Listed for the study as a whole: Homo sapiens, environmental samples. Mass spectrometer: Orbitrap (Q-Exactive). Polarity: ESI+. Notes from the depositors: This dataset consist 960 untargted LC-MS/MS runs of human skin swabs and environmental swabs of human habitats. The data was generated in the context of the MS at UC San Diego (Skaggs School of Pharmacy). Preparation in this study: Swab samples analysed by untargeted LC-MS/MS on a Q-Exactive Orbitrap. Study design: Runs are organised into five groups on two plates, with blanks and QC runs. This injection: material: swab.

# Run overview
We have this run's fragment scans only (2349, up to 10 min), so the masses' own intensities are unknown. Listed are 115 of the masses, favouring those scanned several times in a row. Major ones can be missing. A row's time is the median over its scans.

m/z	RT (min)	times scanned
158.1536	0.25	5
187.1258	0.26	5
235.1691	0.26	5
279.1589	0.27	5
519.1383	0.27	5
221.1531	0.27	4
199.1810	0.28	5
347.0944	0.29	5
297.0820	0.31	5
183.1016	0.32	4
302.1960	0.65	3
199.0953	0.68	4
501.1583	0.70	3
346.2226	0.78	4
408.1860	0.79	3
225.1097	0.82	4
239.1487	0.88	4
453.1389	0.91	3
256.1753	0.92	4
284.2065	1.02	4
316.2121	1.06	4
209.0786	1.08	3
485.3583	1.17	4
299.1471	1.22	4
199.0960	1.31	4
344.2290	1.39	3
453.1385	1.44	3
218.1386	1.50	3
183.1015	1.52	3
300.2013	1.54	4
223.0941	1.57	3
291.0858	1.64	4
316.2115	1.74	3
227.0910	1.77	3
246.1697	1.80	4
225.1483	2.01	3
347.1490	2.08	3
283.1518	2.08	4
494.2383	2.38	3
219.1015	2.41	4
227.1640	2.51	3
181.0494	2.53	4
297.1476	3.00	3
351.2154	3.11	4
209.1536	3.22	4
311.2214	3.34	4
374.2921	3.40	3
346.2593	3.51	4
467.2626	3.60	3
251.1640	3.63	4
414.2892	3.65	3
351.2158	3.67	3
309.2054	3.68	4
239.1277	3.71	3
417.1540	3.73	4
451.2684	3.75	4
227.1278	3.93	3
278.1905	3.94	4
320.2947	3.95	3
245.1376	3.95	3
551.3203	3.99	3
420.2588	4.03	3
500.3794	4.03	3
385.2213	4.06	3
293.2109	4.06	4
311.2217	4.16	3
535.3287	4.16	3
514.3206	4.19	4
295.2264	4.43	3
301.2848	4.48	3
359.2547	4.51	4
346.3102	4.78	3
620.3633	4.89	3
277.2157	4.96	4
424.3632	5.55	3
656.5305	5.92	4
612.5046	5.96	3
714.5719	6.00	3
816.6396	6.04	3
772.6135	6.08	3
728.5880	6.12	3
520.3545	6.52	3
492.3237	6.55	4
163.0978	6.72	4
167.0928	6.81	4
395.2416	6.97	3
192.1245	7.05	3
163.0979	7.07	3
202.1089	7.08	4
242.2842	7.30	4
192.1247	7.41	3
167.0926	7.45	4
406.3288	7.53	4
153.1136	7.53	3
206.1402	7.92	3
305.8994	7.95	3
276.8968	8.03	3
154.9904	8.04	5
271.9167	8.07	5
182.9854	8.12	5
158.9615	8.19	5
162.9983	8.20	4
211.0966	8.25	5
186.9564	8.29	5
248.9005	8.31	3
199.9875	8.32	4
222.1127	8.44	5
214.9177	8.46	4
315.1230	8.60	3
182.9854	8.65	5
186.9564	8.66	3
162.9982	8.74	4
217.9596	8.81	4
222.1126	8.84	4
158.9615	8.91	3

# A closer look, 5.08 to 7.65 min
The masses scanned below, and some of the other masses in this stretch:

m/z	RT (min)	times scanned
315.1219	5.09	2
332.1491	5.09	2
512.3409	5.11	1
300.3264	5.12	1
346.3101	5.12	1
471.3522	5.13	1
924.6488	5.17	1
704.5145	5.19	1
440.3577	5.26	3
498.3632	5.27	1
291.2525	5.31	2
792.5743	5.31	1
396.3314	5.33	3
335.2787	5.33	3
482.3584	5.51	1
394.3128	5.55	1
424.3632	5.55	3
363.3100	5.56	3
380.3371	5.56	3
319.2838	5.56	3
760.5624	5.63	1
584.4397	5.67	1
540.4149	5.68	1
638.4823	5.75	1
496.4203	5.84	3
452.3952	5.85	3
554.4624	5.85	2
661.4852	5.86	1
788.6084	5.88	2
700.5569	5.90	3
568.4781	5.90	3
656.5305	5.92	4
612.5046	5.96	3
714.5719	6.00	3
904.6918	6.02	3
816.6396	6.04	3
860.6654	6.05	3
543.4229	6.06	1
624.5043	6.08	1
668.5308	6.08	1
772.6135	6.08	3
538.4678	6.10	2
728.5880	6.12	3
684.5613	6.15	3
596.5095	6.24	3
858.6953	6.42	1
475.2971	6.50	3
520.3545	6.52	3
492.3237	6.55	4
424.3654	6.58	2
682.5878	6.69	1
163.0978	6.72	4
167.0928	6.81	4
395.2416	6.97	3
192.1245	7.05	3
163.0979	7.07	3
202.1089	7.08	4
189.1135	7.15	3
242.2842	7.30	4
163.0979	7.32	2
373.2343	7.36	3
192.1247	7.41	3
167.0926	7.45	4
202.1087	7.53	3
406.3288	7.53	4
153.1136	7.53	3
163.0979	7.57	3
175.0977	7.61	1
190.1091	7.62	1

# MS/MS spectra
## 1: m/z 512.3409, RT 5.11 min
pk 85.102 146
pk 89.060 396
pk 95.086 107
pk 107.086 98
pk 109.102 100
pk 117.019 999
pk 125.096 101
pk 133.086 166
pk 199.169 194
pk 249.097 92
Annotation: Ion formula probably C24H50NO10+. Estimated probability 0.56.
Possible structures for C24H46O10 [M+NH4]+ (probability): CCCCCCCCCCOCCOCCOCCOCCOCCOCCOC(=O)C(=O)O (in silico): 0.15; not listed: 0.85
Peak formulas, by exact mass: 85.102 C6H13+; 89.060 C4H9O2+; 95.086 C7H11+; 107.086 C8H11+; 109.102 C8H13+; 117.019 C4H5O4+; 125.096 C8H13O+; 199.169 C12H23O2+; 249.097 C10H17O7+

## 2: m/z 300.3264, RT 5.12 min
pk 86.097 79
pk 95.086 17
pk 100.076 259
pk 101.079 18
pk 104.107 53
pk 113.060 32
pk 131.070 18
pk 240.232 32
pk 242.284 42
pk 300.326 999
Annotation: Ion formula probably C19H42NO+. A better scan would help confirm this.

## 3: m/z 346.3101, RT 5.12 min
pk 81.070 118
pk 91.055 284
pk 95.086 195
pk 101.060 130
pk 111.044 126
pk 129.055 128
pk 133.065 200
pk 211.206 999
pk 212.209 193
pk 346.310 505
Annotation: Ion formula probably C23H40NO+. Estimated probability 0.89.
Possible structures for C23H40NO [M]+ (probability): CCCCCCCCCCCC(=O)CC[N+](C)(C)Cc1ccccc1 (in silico): 0.13; not listed: 0.87
Peak formulas, by exact mass: 81.070 C6H9+; 91.055 C7H7+; 95.086 C7H11+; 133.065 C9H9O+; 211.206 C14H27O+ loss of C9H13N; 346.310 C23H40NO+ precursor

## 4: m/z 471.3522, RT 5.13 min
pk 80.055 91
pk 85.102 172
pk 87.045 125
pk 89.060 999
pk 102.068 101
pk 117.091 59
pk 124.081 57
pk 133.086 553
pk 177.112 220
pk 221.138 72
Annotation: Ion formula probably C23H51O9+. This ion alone may not settle the call. Estimated probability 0.69.
Peak formulas, by exact mass: 85.102 C6H13+; 87.045 C4H7O2+; 89.060 C4H9O2+; 117.091 C6H13O2+; 177.112 C8H17O4+; 221.138 C10H21O5+

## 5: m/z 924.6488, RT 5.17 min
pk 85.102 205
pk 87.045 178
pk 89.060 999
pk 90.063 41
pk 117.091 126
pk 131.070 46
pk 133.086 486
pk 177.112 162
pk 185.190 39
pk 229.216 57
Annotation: [M+NH4]+ of C44H90O18; a weak lead is CCCCCCCCCCOCCOCCOCCOCCOCCOCCOCCOCCOCCOCCOCCOCCOCCOCCOCCOCCOCCO or something close to it. Estimated probability 0.52.
Possible structures for C44H90O18 [M+NH4]+ (probability): CCCCCCCCCCOCCOCCOCCOCCOCCOCCOCCOCCOCCOCCOCCOCCOCCOCCOCCOCCOCCO: 0.41; not listed: 0.59
Peak formulas, by exact mass: 85.102 C6H13+; 87.045 C4H7O2+; 89.060 C4H9O2+; 117.091 C6H13O2+; 131.070 C6H11O3+; 177.112 C8H17O4+; 229.216 C14H29O2+

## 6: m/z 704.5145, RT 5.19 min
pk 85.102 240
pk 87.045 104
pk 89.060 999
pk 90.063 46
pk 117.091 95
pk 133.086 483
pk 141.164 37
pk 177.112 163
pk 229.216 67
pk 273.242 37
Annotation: [M+NH4]+ of C34H70O13; a weak lead is CCCCCCCCCCOCCOCCOCCOCCOCCOCCOCCOCCOCCOCCOCCOCCO or something close to it. Estimated probability 0.54. Class: Organooxygen compounds.
Peak formulas, by exact mass: 85.102 C6H13+; 87.045 C4H7O2+; 89.060 C4H9O2+; 117.091 C6H13O2+; 177.112 C8H17O4+; 229.216 C14H29O2+

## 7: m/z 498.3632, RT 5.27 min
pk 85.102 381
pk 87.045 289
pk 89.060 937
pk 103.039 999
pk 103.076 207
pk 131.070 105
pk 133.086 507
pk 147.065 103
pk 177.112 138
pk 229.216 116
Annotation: [M+NH4]+ of C24H48O9; a weak lead is CCCCCCCCCCOCCOCCOCCOCCOCCOCCOCC(=O)O or something close to it. Estimated probability 0.63.
Peak formulas, by exact mass: 85.102 C6H13+; 87.045 C4H7O2+; 89.060 C4H9O2+; 103.039 C4H7O3+; 103.076 C5H11O2+; 131.070 C6H11O3+; 147.065 C6H11O4+; 177.112 C8H17O4+; 229.216 C14H29O2+

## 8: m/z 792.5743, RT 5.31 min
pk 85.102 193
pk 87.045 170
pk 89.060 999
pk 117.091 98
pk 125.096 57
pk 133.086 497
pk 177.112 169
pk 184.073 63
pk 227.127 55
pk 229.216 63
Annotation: Fragments with one fitting formula: 125.096 C8H13O+, 117.091 C6H13O2+, 89.060 C4H9O2+, 87.045 C4H7O2+, 85.102 C6H13+. Often a marker: 89.060 (polyethylene glycol unit); isomers are possible. Formula: undetermined. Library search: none.

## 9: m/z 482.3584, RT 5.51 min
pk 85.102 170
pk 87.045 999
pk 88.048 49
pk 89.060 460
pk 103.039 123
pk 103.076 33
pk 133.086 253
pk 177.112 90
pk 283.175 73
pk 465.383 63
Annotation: Fragments with one fitting formula: 103.039 C4H7O3+, 89.060 C4H9O2+, 87.045 C4H7O2+, 85.102 C6H13+. Often a marker: 89.060 (polyethylene glycol unit); isomers are possible. Formula: undetermined. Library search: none.

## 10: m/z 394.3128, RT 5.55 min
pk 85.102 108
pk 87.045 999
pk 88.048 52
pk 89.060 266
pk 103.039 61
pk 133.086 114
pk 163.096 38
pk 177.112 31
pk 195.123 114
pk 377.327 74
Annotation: Fragments with one fitting formula: 103.039 C4H7O3+, 89.060 C4H9O2+, 87.045 C4H7O2+, 85.102 C6H13+. Often a marker: 89.060 (polyethylene glycol unit); isomers are possible. Formula: undetermined. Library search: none.

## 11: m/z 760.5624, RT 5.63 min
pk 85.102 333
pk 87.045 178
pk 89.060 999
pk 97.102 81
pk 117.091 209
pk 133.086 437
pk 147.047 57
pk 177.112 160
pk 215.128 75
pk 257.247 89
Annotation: Fragments with one fitting formula: 117.091 C6H13O2+, 97.102 C7H13+, 89.060 C4H9O2+, 87.045 C4H7O2+, 85.102 C6H13+. Often a marker: 89.060 (polyethylene glycol unit); isomers are possible. Formula: undetermined. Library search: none.

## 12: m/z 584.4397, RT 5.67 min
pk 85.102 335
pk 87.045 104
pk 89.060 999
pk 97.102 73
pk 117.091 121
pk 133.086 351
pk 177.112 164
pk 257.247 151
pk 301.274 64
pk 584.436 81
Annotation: Fragments with one fitting formula: 117.091 C6H13O2+, 97.102 C7H13+, 89.060 C4H9O2+, 87.045 C4H7O2+, 85.102 C6H13+. Often a marker: 89.060 (polyethylene glycol unit); isomers are possible. Formula: undetermined. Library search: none.

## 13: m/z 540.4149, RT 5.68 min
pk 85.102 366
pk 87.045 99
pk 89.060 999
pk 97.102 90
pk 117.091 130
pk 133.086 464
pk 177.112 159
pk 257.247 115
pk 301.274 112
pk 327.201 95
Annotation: Fragments with one fitting formula: 117.091 C6H13O2+, 97.102 C7H13+, 89.060 C4H9O2+, 87.045 C4H7O2+, 85.102 C6H13+. Often a marker: 89.060 (polyethylene glycol unit); isomers are possible. Formula: undetermined. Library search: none.

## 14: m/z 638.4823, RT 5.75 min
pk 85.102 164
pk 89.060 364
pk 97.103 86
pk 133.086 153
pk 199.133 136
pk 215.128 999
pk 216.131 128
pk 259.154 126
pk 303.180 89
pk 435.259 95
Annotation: Ion formula probably C33H68NO10+. Estimated probability 0.54.
Peak formulas, by exact mass: 85.102 C6H13+; 89.060 C4H9O2+; 199.133 C11H19O3+; 215.128 C11H19O4+; 259.154 C13H23O5+; 303.180 C15H27O6+

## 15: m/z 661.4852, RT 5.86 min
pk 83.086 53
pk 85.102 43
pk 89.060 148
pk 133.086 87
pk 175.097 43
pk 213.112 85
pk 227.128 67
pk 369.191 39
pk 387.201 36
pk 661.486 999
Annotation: Ion formula probably C32H71NO10P+. What was isolated is the M+1 isotope of that ion. Estimated probability 0.56.

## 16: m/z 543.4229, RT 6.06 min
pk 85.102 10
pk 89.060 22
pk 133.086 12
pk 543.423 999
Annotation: Likely formula C29H60O7 ([M+Na]+, ion C29H60NaO7+). Estimated probability 0.72.
Possible structures for C29H60O7 [M+Na]+ (probability): CCCCCCCCCCCCCCCCCOCCOCCOCCOCCOCCOCCO: 0.48; not listed: 0.52
Peak formulas, by exact mass: 85.102 C6H13+; 543.423 C29H60NaO7+ precursor

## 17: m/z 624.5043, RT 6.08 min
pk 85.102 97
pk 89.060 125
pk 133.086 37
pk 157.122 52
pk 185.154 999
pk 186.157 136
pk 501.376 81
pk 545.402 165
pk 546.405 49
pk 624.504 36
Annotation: Likely CCCCCCCCCCOCCOCCOCCOCCOCCOCCOCCOC(=O)CCCCCCCC or a close isomer (C33H66O9, [M+NH4]+). Estimated probability 0.74. Class: Fatty Acyls.
Peak formulas, by exact mass: 85.102 C6H13+; 157.122 C9H17O2+; 185.154 C11H21O2+; 624.504 C33H70NO9+ precursor

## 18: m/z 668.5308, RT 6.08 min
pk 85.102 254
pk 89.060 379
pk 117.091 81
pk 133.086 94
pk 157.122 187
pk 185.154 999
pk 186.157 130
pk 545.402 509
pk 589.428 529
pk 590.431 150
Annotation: Likely formula C35H70O10 ([M+NH4]+, ion C35H74NO10+). A better scan would help confirm this. Estimated probability 0.87.
Possible structures for C35H70O10 [M+NH4]+ (probability): C=CCOCCOCCOCCOCCOCCOCCOCCOCCOCCOCCCCCCCCCCCCCC (in silico): 0.13; not listed: 0.87
Peak formulas, by exact mass: 85.102 C6H13+; 117.091 C6H13O2+; 157.122 C9H17O2+; 185.154 C11H21O2+

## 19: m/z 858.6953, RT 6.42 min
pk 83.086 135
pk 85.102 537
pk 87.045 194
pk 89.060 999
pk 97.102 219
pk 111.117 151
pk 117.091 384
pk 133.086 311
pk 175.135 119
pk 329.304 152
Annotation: Fragments with one fitting formula: 117.091 C6H13O2+, 111.117 C8H15+, 97.102 C7H13+, 89.060 C4H9O2+, 87.045 C4H7O2+, 85.102 C6H13+, 83.086 C6H11+. Often a marker: 89.060 (polyethylene glycol unit); isomers are possible. Formula: undetermined. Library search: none.

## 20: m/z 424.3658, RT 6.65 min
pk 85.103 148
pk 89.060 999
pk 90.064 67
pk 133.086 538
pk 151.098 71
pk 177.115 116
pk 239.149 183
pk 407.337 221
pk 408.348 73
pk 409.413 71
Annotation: Fragments with one fitting formula: 89.060 C4H9O2+. Often a marker: 89.060 (polyethylene glycol unit); isomers are possible. Formula: undetermined. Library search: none.

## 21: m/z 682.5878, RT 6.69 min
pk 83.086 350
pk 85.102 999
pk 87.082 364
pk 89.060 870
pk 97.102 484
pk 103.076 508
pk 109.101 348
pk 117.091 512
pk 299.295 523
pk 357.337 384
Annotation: Fragments with one fitting formula: 117.091 C6H13O2+, 109.101 C8H13+, 103.076 C5H11O2+, 97.102 C7H13+, 89.060 C4H9O2+, 85.102 C6H13+, 83.086 C6H11+. Often a marker: 89.060 (polyethylene glycol unit); isomers are possible. Formula: undetermined. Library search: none.

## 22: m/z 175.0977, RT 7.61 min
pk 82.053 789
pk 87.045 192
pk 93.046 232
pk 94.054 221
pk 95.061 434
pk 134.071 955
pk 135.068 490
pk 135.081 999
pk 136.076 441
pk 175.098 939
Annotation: Composition C9H11N4+; not identified further. A better scan would help confirm this.

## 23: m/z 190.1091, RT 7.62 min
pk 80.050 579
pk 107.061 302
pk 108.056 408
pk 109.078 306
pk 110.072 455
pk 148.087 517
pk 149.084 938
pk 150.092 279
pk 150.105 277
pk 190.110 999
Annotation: Ion formula probably C9H12N5+. A better scan would help confirm this.

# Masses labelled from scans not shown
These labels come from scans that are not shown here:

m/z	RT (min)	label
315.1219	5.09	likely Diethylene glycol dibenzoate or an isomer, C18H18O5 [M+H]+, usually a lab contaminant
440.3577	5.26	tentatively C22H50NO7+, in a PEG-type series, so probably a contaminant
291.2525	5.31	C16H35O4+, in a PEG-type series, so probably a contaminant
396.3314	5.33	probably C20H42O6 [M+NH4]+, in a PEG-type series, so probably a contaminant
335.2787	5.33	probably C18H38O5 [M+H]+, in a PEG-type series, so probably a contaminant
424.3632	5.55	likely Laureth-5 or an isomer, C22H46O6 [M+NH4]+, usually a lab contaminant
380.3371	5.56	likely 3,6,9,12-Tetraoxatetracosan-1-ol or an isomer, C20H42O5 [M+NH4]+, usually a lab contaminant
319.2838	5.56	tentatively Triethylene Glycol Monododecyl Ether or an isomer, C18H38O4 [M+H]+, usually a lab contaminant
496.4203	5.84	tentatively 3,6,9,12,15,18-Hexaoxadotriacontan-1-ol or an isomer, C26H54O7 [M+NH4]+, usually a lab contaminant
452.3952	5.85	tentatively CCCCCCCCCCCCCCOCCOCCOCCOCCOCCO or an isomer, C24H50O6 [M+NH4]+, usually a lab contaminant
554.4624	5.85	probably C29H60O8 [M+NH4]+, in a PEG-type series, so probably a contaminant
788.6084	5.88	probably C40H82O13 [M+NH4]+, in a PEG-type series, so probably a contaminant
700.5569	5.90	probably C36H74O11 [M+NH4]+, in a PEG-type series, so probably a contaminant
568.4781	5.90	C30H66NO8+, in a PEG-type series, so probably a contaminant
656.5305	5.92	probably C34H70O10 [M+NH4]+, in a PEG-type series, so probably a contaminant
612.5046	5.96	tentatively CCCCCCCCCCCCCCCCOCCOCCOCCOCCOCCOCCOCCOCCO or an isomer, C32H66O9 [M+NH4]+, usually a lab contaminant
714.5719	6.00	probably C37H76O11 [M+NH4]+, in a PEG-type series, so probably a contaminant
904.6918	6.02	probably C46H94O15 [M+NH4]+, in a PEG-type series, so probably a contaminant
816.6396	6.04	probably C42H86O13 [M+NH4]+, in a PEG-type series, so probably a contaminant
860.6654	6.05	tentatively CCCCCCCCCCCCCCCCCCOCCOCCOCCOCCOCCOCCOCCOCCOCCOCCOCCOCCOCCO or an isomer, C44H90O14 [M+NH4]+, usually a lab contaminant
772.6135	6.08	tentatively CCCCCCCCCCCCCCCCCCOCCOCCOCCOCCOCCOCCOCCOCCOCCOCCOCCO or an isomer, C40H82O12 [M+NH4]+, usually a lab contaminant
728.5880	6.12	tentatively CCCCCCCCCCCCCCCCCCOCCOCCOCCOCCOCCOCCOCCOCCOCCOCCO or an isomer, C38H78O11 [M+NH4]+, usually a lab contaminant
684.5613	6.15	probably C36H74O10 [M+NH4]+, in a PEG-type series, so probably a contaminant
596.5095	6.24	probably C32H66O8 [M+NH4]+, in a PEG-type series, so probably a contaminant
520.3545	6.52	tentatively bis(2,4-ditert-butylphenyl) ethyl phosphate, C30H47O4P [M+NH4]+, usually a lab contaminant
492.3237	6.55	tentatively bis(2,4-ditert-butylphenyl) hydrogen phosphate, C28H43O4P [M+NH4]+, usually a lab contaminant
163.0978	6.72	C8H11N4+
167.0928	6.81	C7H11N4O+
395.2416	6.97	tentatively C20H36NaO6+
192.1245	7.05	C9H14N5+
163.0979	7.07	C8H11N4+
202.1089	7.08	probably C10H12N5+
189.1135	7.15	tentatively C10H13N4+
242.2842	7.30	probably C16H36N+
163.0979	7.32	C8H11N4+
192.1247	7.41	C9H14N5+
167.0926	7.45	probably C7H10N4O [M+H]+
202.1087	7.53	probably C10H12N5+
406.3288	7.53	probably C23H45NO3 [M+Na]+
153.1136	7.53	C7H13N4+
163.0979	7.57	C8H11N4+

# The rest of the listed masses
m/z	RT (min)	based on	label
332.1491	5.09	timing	probably [M+NH4]+ of the molecule that gives 315.1219 (likely Diethylene glycol dibenzoate or an isomer), usually a lab contaminant
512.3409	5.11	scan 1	tentatively C24H50NO10+
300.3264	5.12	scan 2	tentatively C19H42NO+
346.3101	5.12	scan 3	tentatively C23H40NO+
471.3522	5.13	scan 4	tentatively C23H51O9+
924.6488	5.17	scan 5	tentatively CCCCCCCCCCOCCOCCOCCOCCOCCOCCOCCOCCOCCOCCOCCOCCOCCOCCOCCOCCOCCO or an isomer, C44H90O18 [M+NH4]+, usually a lab contaminant
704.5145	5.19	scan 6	tentatively CCCCCCCCCCOCCOCCOCCOCCOCCOCCOCCOCCOCCOCCOCCOCCO or an isomer, C34H70O13 [M+NH4]+, usually a lab contaminant
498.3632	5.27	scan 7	tentatively CCCCCCCCCCOCCOCCOCCOCCOCCOCCOCC(=O)O or an isomer, C24H48O9 [M+NH4]+, usually a lab contaminant
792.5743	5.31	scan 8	unknown
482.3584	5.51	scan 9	unknown
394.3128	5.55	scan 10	unknown
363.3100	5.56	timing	probably [M+H]+ of the molecule that gives 380.3371 (likely 3,6,9,12-Tetraoxatetracosan-1-ol or an isomer), usually a lab contaminant
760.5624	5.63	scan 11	unknown
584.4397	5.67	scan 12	unknown
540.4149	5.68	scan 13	unknown
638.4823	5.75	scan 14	tentatively C33H68NO10+
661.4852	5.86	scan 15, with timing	probably [M+Na]+ of the molecule that gives 656.5305 (C34H70O10), in a PEG-type series, so probably a contaminant
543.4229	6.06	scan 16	probably C29H60O7 [M+Na]+
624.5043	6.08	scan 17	likely CCCCCCCCCCOCCOCCOCCOCCOCCOCCOCCOC(=O)CCCCCCCC or an isomer, C33H66O9 [M+NH4]+, usually a lab contaminant
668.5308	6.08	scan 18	probably C35H70O10 [M+NH4]+
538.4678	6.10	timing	probably [M+NH4]+ of the molecule that gives 543.4229 (C29H60O7)
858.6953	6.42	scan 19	unknown
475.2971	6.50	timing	probably [M+H]+ of the molecule that gives 492.3237 (C28H43O4P), usually a lab contaminant
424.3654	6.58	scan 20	unknown
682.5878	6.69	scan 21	unknown
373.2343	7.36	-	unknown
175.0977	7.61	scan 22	probably C9H11N4+
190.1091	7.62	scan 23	tentatively C9H12N5+

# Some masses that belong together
- At 5.09 min, 2 masses probably come from one molecule, likely Diethylene glycol dibenzoate or an isomer (C18H18O5), usually a lab contaminant: 315.1219 [M+H]+ and 332.1491 [M+NH4]+.
- At 5.56 min, 2 masses probably come from one molecule, likely 3,6,9,12-Tetraoxatetracosan-1-ol or an isomer (C20H42O5), usually a lab contaminant: 380.3371 [M+NH4]+ and 363.3100 [M+H]+.
- At 5.92 min, 2 masses probably come from one molecule, C34H70O10, in a PEG-type series, so probably a contaminant: 656.5305 [M+NH4]+ and 661.4852 [M+Na]+.
- At 6.06 min, 2 masses probably come from one molecule, C29H60O7: 543.4229 [M+Na]+ and 538.4678 [M+NH4]+.
- At 6.55 min, 2 masses probably come from one molecule, tentatively bis(2,4-ditert-butylphenyl) hydrogen phosphate (C28H43O4P), usually a lab contaminant: 492.3237 [M+NH4]+ and 475.2971 [M+H]+.